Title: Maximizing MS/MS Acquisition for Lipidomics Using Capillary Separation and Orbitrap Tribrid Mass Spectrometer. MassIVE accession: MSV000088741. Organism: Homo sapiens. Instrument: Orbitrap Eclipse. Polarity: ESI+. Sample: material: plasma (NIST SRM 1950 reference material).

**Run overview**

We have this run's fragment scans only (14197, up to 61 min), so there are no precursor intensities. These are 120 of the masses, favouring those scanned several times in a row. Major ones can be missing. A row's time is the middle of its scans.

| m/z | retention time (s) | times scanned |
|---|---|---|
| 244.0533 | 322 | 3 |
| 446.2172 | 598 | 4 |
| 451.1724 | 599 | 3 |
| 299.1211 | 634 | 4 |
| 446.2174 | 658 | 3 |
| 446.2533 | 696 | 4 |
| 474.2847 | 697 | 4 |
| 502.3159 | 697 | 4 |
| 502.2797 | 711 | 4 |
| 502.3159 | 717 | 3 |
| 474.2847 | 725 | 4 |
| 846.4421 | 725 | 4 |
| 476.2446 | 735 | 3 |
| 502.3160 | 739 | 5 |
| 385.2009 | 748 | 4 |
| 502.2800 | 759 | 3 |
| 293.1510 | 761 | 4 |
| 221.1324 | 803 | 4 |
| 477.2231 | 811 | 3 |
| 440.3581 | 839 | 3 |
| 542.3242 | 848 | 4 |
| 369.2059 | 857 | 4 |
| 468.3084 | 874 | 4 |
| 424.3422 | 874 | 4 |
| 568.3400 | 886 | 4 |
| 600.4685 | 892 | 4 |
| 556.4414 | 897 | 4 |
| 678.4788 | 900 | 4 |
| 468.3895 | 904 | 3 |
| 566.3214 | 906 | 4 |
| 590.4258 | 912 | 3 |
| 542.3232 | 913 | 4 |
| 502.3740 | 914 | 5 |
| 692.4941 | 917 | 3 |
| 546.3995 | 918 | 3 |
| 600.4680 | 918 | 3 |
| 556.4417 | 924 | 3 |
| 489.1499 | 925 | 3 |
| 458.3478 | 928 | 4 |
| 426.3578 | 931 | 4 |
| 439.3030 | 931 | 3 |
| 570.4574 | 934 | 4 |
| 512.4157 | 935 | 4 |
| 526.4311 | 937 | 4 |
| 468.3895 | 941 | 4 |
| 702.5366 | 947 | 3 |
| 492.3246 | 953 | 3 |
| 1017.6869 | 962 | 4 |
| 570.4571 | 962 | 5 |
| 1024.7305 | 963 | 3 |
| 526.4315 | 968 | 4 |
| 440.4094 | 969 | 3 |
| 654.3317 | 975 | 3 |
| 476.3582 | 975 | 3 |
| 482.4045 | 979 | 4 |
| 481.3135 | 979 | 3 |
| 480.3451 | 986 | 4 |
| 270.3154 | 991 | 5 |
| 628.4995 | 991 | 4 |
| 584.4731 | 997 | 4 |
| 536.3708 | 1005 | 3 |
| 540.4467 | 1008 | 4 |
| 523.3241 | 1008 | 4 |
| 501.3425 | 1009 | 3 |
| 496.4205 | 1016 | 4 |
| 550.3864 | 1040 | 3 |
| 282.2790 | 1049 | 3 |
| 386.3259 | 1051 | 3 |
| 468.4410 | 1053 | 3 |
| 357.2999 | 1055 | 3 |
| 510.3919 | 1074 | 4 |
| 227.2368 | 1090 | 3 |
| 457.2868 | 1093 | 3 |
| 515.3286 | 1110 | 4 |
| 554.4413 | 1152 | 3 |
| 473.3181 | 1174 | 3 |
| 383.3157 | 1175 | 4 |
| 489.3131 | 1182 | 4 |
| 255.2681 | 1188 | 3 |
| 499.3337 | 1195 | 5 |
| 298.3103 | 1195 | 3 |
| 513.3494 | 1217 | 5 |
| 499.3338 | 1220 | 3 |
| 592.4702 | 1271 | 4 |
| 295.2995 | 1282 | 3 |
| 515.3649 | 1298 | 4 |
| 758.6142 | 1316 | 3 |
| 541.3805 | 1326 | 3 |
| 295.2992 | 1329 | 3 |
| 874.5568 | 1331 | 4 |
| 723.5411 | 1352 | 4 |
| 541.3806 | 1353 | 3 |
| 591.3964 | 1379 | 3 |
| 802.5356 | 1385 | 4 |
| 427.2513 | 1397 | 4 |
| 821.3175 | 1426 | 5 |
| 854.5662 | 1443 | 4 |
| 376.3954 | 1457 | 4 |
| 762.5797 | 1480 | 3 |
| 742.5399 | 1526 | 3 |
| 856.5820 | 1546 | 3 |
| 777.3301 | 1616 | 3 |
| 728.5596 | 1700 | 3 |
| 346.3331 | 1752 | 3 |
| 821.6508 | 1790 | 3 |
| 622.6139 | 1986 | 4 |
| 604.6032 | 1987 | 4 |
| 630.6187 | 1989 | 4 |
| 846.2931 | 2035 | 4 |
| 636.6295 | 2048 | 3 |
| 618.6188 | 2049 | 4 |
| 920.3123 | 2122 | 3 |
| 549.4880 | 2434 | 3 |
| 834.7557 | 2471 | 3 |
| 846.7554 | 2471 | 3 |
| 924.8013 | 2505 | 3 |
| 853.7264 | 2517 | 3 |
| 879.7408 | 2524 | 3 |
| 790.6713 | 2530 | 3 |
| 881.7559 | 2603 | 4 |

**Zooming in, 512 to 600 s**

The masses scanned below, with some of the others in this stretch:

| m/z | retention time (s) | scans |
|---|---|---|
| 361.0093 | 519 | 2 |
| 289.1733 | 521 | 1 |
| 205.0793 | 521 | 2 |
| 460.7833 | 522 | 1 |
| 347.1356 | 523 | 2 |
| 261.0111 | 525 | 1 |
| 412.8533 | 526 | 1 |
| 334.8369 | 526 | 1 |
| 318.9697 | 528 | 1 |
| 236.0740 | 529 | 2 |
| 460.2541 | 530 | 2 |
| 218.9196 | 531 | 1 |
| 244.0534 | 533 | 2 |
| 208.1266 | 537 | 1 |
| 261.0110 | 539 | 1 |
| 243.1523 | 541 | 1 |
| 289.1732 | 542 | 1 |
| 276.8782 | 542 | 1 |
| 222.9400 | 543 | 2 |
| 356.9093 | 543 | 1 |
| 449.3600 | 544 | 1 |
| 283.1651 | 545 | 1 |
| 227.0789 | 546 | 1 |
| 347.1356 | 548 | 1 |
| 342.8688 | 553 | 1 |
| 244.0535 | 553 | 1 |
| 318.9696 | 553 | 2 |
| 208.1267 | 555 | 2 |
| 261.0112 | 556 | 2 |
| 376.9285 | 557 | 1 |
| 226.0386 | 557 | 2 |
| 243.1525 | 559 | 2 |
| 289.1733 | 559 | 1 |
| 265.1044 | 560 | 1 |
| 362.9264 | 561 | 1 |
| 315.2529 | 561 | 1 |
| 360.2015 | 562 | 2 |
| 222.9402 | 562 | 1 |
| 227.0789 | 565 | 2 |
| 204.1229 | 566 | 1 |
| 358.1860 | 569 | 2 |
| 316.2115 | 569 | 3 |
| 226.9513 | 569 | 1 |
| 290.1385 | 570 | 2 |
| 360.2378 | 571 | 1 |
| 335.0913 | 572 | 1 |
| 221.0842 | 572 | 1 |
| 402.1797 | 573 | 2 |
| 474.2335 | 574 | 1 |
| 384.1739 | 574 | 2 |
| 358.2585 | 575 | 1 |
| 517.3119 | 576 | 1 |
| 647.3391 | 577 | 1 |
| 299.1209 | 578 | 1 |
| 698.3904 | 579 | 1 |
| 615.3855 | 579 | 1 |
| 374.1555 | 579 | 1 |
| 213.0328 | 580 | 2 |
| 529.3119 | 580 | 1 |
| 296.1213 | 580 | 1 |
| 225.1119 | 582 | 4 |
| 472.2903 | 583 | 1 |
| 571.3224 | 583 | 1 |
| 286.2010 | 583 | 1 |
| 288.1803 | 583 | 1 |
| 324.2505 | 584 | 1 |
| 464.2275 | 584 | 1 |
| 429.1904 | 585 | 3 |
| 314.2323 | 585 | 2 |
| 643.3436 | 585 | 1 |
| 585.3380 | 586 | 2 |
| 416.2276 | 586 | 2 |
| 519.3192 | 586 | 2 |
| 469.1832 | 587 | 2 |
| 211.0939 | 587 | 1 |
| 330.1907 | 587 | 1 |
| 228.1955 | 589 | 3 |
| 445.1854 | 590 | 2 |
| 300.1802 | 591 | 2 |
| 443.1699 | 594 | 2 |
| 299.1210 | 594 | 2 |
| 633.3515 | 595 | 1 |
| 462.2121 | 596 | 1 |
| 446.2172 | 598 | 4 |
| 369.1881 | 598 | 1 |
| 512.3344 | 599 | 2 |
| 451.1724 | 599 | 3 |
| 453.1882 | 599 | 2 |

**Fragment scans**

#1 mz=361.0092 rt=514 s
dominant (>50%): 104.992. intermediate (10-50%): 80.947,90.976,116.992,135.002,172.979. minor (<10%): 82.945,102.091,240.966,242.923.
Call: Likely inorganic or metal-containing ion.

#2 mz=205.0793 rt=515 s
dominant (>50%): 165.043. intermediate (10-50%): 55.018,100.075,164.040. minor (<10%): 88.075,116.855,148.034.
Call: Formula: undetermined. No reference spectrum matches.

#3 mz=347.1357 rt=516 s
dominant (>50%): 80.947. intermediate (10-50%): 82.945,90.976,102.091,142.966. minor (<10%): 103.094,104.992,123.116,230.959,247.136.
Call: Tentative composition C16H19N4O5+. The call may need more than this one scan. Some main peaks are unassigned, so the spectrum may be mixed.

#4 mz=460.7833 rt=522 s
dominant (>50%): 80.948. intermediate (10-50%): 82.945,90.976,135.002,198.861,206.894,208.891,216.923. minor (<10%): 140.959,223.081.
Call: Likely inorganic or metal-containing ion.

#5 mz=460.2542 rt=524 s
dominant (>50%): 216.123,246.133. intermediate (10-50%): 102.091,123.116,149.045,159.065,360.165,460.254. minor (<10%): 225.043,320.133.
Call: Ion C22H38NO9+, likely [M+H]+ of C22H37NO9; structure open. A better scan would help confirm this.
Chance of each structure for C22H37NO9 [M+H]+:
  COC(=O)CCC(=O)OC1CC(C)(C)N(CCOC(=O)CCC(=O)OCCO)C(C)(C)C1 (in silico): 0.15
  something else: 0.85
Peak assignments:
  m/z 460.254 C22H38NO9+ precursor
  m/z 360.165 C16H26NO8+
  m/z 320.133 C13H22NO8+
  m/z 246.133 C11H20NO5+
  m/z 216.123 C10H18NO4+
  m/z 159.065 C7H11O4+
  m/z 149.045 C5H9O5+
  m/z 123.116 C9H15+
  m/z 102.091 C5H12NO+

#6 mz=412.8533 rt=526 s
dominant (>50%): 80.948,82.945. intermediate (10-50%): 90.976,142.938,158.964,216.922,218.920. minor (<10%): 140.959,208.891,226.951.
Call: Likely inorganic or metal-containing ion.

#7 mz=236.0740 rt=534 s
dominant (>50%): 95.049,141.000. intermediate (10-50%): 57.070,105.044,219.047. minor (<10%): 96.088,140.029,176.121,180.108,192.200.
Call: Ion formula C12H14NO2S+; adduct and structure open.
Peak assignments:
  m/z 219.047 C12H11O2S+ (NH3 lost)
  m/z 141.000 C6H5O2S+ (C6H9N lost)
  m/z 95.049 C6H7O+
  m/z 57.070 C4H9+

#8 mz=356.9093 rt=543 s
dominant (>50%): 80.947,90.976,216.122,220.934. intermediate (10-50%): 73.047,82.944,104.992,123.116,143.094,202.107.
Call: Small ions: 123.116 C9H15+. Formula: undetermined. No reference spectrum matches.

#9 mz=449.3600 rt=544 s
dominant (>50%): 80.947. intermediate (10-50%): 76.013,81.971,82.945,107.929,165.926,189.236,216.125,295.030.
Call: Ion formula C26H50NaO4+; adduct and structure open. Another ion of the same compound would help confirm this. Some main peaks are unassigned, so the spectrum may be mixed.

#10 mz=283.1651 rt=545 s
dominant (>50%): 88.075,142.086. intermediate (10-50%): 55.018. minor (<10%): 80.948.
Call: Tentative composition C14H23N2O4+.
Peak assignments:
  m/z 142.086 C7H12NO2+
  m/z 88.075 C4H10NO+
  m/z 55.018 C3H3O+

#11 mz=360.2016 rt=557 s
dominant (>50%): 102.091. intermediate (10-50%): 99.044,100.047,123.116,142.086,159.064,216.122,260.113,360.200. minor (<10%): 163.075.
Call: Ion formula C17H30NO7+; adduct and structure open.
Peak assignments:
  m/z 360.200 C17H30NO7+ precursor
  m/z 260.113 C11H18NO6+
  m/z 216.122 C10H18NO4+
  m/z 163.075 C10H11O2+
  m/z 159.064 C7H11O4+
  m/z 142.086 C7H12NO2+
  m/z 123.116 C9H15+
  m/z 102.091 C5H12NO+
  m/z 99.044 C5H7O2+

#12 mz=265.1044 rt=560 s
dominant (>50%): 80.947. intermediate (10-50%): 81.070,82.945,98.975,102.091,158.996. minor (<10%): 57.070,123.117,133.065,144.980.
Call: Small ions: 123.117 C9H15+, 81.070 C6H9+, 57.070 C4H9+. Formula: undetermined. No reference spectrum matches.

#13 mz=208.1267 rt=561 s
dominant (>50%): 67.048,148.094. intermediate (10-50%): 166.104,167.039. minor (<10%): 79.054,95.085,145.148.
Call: Formula: undetermined. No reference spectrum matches.

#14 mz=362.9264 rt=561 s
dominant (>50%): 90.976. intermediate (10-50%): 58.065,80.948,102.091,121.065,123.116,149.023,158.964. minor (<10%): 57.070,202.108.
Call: Likely salt cluster ion.

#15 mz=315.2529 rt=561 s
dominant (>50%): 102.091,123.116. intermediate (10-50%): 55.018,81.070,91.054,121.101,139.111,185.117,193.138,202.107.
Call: Ion C18H35O4+, likely [M+H]+ of C18H34O4; structure open.
Chance of each structure for C18H34O4 [M+H]+:
  Dibutyl sebacate, CCCCOC(=O)CCCCCCCCC(=O)OCCCC: 0.06
  10-octoxy-10-oxodecanoic acid, CCCCCCCCOC(=O)CCCCCCCCC(=O)O: 0.06
  something else: 0.88
Peak assignments:
  m/z 185.117 C10H17O3+
  m/z 139.111 C9H15O+
  m/z 123.116 C9H15+
  m/z 121.101 C9H13+
  m/z 91.054 C7H7+
  m/z 81.070 C6H9+
  m/z 55.018 C3H3O+

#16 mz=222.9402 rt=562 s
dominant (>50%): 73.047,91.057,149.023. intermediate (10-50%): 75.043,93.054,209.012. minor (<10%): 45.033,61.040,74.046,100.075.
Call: Formula: undetermined. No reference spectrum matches.

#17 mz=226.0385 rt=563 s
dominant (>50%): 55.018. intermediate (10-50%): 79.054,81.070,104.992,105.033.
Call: Small ions: 81.070 C6H9+, 79.054 C6H7+, 55.018 C3H3O+. Candidate ion formulas, none certain: C10H9KN3O+ 0.14; C9H9ClN3O2+ 0.11; C6H12NO6S+ 0.10. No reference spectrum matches.

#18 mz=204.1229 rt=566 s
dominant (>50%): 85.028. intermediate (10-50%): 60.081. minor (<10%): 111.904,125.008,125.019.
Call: [M]+ of C9H18NO4; probably Acetylcarnitine, CC(=O)OC(CC(=O)O)C[N+](C)(C)C or a near isomer.
Chance of each structure for C9H18NO4 [M]+:
  Acetylcarnitine, CC(=O)OC(CC(=O)O)C[N+](C)(C)C: 0.48
  something else: 0.52
Peak assignments:
  m/z 85.028 C4H5O2+
  m/z 60.081 C3H10N+

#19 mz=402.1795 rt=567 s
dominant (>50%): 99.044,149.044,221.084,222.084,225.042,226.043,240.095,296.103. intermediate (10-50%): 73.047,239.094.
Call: Small ions: 149.044 C5H9O5+, 99.044 C5H7O2+. Formula: undetermined. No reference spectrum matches.

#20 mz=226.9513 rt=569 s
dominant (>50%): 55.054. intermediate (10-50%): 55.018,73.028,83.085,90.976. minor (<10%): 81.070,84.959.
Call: Formula: undetermined. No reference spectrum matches.

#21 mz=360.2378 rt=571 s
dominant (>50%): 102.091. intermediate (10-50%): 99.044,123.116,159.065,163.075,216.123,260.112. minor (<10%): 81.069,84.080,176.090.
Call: Tentative composition C18H34NO6+.
Peak assignments:
  m/z 260.112 C11H18NO6+
  m/z 216.123 C10H18NO4+
  m/z 176.090 C7H14NO4+
  m/z 163.075 C10H11O2+
  m/z 159.065 C7H11O4+
  m/z 123.116 C9H15+
  m/z 102.091 C5H12NO+
  m/z 99.044 C5H7O2+
  m/z 84.080 C5H10N+
  m/z 81.069 C6H9+

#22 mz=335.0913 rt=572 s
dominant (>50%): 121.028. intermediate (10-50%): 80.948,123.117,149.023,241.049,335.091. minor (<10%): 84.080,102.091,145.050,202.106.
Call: Ion C20H15O5+, likely [M+H]+ of C20H14O5; structure open.
Chance of each structure for C20H14O5 [M+H]+:
  O=C(c1ccc(O)cc1)c1ccc(O)c(C(=O)c2ccc(O)cc2)c1: 0.34
  7-hydroxy-3,3-bis(4-hydroxyphenyl)-2-benzofuran-1-one, O=C1OC(c2ccc(O)cc2)(c2ccc(O)cc2)c2cccc(O)c21: 0.05
  4-hydroxy-3,3-bis(4-hydroxyphenyl)-2-benzofuran-1-one, O=C1OC(c2ccc(O)cc2)(c2ccc(O)cc2)c2c(O)cccc21: 0.05
  O=C(c1ccc(O)cc1)c1cc(O)cc(C(=O)c2ccc(O)cc2)c1: 0.04
  something else: 0.52
Peak assignments:
  m/z 335.091 C20H15O5+ precursor
  m/z 241.049 C14H9O4+ (C6H6O lost)
  m/z 149.023 C8H5O3+
  m/z 121.028 C7H5O2+

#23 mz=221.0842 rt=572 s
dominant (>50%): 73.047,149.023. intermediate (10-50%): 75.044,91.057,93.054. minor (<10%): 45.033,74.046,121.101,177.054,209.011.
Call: Small ions: 75.044 C3H7O2+, 45.033 C2H5O+. Formula: undetermined. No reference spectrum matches.

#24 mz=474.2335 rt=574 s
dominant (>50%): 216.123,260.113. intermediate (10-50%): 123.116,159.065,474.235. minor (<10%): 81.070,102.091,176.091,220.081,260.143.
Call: Tentative composition C22H36NO10+.
Peak assignments:
  m/z 474.235 C22H36NO10+ precursor
  m/z 260.143 C19H18N+
  m/z 260.113 C11H18NO6+
  m/z 220.081 C8H14NO6+
  m/z 216.123 C10H18NO4+
  m/z 176.091 C7H14NO4+
  m/z 159.065 C7H11O4+
  m/z 123.116 C9H15+
  m/z 102.091 C5H12NO+
  m/z 81.070 C6H9+

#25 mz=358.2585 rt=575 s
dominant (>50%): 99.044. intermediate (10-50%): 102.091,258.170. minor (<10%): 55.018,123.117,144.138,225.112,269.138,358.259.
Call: Tentative composition C19H36NO5+.
Peak assignments:
  m/z 358.259 C19H36NO5+ precursor
  m/z 258.170 C13H24NO4+
  m/z 144.138 C8H18NO+
  m/z 123.117 C9H15+
  m/z 102.091 C5H12NO+
  m/z 99.044 C5H7O2+
  m/z 55.018 C3H3O+

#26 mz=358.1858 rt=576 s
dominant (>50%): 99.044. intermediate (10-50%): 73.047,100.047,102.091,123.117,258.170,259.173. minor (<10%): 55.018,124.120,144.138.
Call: Tentative composition C17H28NO7+.
Chance of each structure for C17H24O7 [M+NH4]+:
  CC(=O)OC1C=C(CO)C(=O)C(OC(=O)C(C)=CCO)C1C(C)C: 0.13
  something else: 0.87
Peak assignments:
  m/z 258.170 C13H24NO4+
  m/z 123.117 C9H15+
  m/z 99.044 C5H7O2+
  m/z 55.018 C3H3O+

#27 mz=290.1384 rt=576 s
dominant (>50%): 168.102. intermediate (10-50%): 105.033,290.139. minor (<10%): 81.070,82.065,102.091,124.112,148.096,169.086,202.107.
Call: Formula C16H19NO4, ion [M+H]+. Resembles Benzoylecgonine (CN1C2CCC1C(C(=O)O)C(OC(=O)c1ccccc1)C2) but not peak for peak; possibly an isomer.
Peak assignments:
  m/z 290.139 C16H20NO4+ precursor
  m/z 168.102 C9H14NO2+
  m/z 124.112 C8H14N+
  m/z 105.033 C7H5O+
  m/z 82.065 C5H8N+

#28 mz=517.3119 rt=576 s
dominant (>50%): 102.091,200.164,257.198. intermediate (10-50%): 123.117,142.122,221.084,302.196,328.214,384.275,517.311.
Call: Small ions: 142.122 C8H16NO+, 123.117 C9H15+, 102.091 C5H12NO+. Formula: undetermined. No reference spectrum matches.

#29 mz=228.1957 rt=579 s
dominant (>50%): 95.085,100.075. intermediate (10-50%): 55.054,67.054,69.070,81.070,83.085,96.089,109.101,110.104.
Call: Ion formula C13H26NO2+; adduct and structure open.
Peak assignments:
  m/z 109.101 C8H13+
  m/z 100.075 C5H10NO+
  m/z 95.085 C7H11+
  m/z 83.085 C6H11+
  m/z 81.070 C6H9+
  m/z 69.070 C5H9+
  m/z 67.054 C5H7+
  m/z 55.054 C4H7+

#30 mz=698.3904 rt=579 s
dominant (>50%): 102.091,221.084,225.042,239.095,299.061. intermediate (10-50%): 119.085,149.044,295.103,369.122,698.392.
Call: Small ions: 149.044 C5H9O5+, 119.085 C9H11+, 102.091 C5H12NO+. Formula: undetermined. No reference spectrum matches.

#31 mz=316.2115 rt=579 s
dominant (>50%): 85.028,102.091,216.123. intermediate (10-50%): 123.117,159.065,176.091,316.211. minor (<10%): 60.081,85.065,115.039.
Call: [M+H]+ of CAR 9:1;O, C16H29NO5 (rule-based lipid annotation).
Peak assignments:
  m/z 316.211 C16H30NO5+ precursor
  m/z 216.123 C10H18NO4+
  m/z 176.091 C7H14NO4+
  m/z 159.065 C7H11O4+
  m/z 123.117 C9H15+
  m/z 115.039 C5H7O3+
  m/z 102.091 C5H12NO+
  m/z 85.065 C5H9O+
  m/z 85.028 C4H5O2+
  m/z 60.081 C3H10N+

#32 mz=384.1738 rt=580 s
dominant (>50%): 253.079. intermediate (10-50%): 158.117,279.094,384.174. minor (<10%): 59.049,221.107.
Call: [M+H]+ of Quetiapine (C21H25N3O2S); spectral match. OCCOCCN1CCN(C2=Nc3ccccc3Sc3ccccc32)CC1.
Peak assignments:
  m/z 384.174 C21H26N3O2S+ precursor
  m/z 279.094 C17H15N2S+
  m/z 253.079 C15H13N2S+
  m/z 221.107 C15H13N2+
  m/z 158.117 C8H16NO2+

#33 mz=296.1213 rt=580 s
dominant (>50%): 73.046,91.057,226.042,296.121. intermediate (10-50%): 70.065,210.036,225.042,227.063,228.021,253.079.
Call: [M+H]+ of C17H17N3S: c1ccc2c(c1)N=C(N1CCNCC1)c1ccccc1S2, or an isomer much like it.
Chance of each structure for C17H17N3S [M+H]+:
  c1ccc2c(c1)N=C(N1CCNCC1)c1ccccc1S2: 0.35
  something else: 0.65
Peak assignments:
  m/z 296.121 C17H18N3S+ precursor
  m/z 253.079 C15H13N2S+ (C2H5N lost)
  m/z 227.063 C13H11N2S+ (C4H7N lost)
  m/z 226.042 C12H8N3S+ (C5H10 lost)
  m/z 210.036 C13H8NS+ (C4H10N2 lost)
  m/z 91.057 C4H11S+
  m/z 70.065 C4H8N+

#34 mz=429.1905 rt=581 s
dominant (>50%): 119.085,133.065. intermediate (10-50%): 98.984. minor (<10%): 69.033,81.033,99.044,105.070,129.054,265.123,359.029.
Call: Ion formula C24H29O7+; adduct and structure open. Another ion of the same compound would help confirm this.
Peak assignments:
  m/z 265.123 C18H17O2+
  m/z 133.065 C9H9O+
  m/z 129.054 C6H9O3+
  m/z 119.085 C9H11+
  m/z 105.070 C8H9+
  m/z 99.044 C5H7O2+
  m/z 81.033 C5H5O+
  m/z 69.033 C4H5O+

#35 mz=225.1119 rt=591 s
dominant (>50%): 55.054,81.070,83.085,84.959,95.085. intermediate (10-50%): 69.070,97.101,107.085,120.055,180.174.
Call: Tentative composition C12H17O4+.
Peak assignments:
  m/z 107.085 C8H11+
  m/z 97.101 C7H13+
  m/z 95.085 C7H11+
  m/z 83.085 C6H11+
  m/z 81.070 C6H9+
  m/z 69.070 C5H9+
  m/z 55.054 C4H7+

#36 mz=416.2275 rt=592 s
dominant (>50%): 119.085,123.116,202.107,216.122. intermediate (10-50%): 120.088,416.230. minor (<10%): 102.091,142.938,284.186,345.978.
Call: Candidate ion formulas, none certain: C20H34NO8+ 0.60. Assuming C20H34NO8+: fragment formulas: 284.186 C15H26NO4+, 216.122 C10H18NO4+, 202.107 C9H16NO4+, 123.116 C9H15+, 119.085 C9H11+. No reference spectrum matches.

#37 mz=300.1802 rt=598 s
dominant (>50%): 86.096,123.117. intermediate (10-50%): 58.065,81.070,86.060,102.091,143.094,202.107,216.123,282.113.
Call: Tentative composition C15H26NO5+.
Peak assignments:
  m/z 216.123 C10H18NO4+ (C5H8O lost)
  m/z 202.107 C9H16NO4+ (C6H10O lost)
  m/z 123.117 C9H15+
  m/z 102.091 C5H12NO+
  m/z 86.096 C5H12N+
  m/z 86.060 C4H8NO+
  m/z 81.070 C6H9+
  m/z 58.065 C3H8N+

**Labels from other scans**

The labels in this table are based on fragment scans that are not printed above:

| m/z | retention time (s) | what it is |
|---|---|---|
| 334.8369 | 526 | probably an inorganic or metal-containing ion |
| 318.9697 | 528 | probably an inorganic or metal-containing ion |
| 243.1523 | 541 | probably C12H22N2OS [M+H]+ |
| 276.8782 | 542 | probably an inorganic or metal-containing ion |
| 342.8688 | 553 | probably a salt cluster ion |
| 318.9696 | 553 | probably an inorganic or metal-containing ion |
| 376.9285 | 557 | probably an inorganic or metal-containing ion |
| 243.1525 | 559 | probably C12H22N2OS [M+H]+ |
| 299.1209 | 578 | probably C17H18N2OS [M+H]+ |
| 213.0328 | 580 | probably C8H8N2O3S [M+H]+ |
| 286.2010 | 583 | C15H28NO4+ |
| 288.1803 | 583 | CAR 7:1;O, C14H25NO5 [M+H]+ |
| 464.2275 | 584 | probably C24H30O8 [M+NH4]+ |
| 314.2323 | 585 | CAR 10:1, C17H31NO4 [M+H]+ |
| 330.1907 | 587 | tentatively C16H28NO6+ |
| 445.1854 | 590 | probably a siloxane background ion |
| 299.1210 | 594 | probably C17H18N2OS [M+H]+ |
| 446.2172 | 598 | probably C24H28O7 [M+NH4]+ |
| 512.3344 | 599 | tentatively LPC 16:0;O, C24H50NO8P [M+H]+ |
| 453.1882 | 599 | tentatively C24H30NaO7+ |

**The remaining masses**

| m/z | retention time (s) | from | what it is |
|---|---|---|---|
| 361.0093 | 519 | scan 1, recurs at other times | probably an inorganic or metal-containing ion (perhaps background, or a peak's tail) |
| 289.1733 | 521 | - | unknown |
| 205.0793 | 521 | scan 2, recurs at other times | unknown (perhaps background, or a peak's tail) |
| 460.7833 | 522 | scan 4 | probably an inorganic or metal-containing ion |
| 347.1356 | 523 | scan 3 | tentatively C16H19N4O5+ (the spectrum may be mixed) |
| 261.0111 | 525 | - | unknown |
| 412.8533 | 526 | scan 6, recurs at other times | probably an inorganic or metal-containing ion (perhaps background, or a peak's tail) |
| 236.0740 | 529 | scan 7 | C12H14NO2S+ |
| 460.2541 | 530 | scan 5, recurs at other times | probably C22H37NO9 [M+H]+ (perhaps background, or a peak's tail) |
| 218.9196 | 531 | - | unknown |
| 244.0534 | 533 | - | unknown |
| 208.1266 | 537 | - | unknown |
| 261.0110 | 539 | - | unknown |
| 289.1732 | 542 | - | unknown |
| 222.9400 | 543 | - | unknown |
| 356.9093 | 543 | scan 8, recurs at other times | unknown (perhaps background, or a peak's tail) |
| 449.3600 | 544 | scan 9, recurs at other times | probably C26H50NaO4+ (the spectrum may be mixed) (perhaps background, or a peak's tail) |
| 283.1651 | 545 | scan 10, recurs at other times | tentatively C14H23N2O4+ (perhaps background, or a peak's tail) |
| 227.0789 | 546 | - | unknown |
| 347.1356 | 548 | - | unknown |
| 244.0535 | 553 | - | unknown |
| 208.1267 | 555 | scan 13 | unknown |
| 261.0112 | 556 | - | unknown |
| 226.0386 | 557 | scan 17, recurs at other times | unknown (perhaps background, or a peak's tail) |
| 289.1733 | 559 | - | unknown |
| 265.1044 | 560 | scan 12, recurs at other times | unknown (perhaps background, or a peak's tail) |
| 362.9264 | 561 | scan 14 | probably a salt cluster ion |
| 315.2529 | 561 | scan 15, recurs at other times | probably C18H34O4 [M+H]+ (perhaps background, or a peak's tail) |
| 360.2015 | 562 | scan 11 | C17H30NO7+ |
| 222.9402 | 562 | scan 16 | unknown |
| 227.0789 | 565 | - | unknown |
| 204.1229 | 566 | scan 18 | likely Acetylcarnitine or an isomer, C9H18NO4 [M]+ |
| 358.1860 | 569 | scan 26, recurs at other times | tentatively C17H28NO7+ (perhaps background, or a peak's tail) |
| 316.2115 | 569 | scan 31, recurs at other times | CAR 9:1;O, C16H29NO5 [M+H]+ (perhaps background, or a peak's tail) |
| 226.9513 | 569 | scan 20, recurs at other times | unknown (perhaps background, or a peak's tail) |
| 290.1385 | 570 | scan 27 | tentatively Benzoylecgonine or an isomer, C16H19NO4 [M+H]+ |
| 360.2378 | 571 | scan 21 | tentatively C18H34NO6+ |
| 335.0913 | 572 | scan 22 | probably C20H14O5 [M+H]+ |
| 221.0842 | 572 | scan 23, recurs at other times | unknown (perhaps background, or a peak's tail) |
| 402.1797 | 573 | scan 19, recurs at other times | unknown (perhaps background, or a peak's tail) |
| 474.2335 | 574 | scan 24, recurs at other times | tentatively C22H36NO10+ (perhaps background, or a peak's tail) |
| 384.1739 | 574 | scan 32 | putatively Quetiapine, C21H25N3O2S [M+H]+ |
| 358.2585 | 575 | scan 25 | tentatively C19H36NO5+ |
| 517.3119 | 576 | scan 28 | unknown |
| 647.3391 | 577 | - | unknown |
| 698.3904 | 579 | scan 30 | unknown |
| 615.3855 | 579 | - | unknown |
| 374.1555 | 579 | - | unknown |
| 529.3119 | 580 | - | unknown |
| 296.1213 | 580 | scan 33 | c1ccc2c(c1)N=C(N1CCNCC1)c1ccccc1S2 or an isomer, C17H17N3S [M+H]+ |
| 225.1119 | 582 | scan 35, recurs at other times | tentatively C12H17O4+ (perhaps background, or a peak's tail) |
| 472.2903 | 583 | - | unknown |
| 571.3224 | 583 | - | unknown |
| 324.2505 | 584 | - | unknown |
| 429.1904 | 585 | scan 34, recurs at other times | probably C24H29O7+ (perhaps background, or a peak's tail) |
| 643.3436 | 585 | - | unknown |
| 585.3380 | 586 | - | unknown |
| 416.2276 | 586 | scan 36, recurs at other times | unknown (perhaps background, or a peak's tail) |
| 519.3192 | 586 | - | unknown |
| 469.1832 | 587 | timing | probably [M+Na]+ of the molecule that gives 464.2275 (C24H30O8) |
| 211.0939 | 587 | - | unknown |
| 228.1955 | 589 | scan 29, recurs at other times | C13H26NO2+ (perhaps background, or a peak's tail) |
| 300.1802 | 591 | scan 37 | tentatively C15H26NO5+ |
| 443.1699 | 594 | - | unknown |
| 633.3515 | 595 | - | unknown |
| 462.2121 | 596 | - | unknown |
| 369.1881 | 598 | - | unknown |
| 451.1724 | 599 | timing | probably [M+Na]+ of the molecule that gives 446.2172 (C24H28O7) |

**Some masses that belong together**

- At 584 s, 2 masses probably come from one molecule, C24H30O8: 464.2275 [M+NH4]+ and 469.1832 [M+Na]+.
- At 598 s, 2 masses probably come from one molecule, C24H28O7: 446.2172 [M+NH4]+ and 451.1724 [M+Na]+.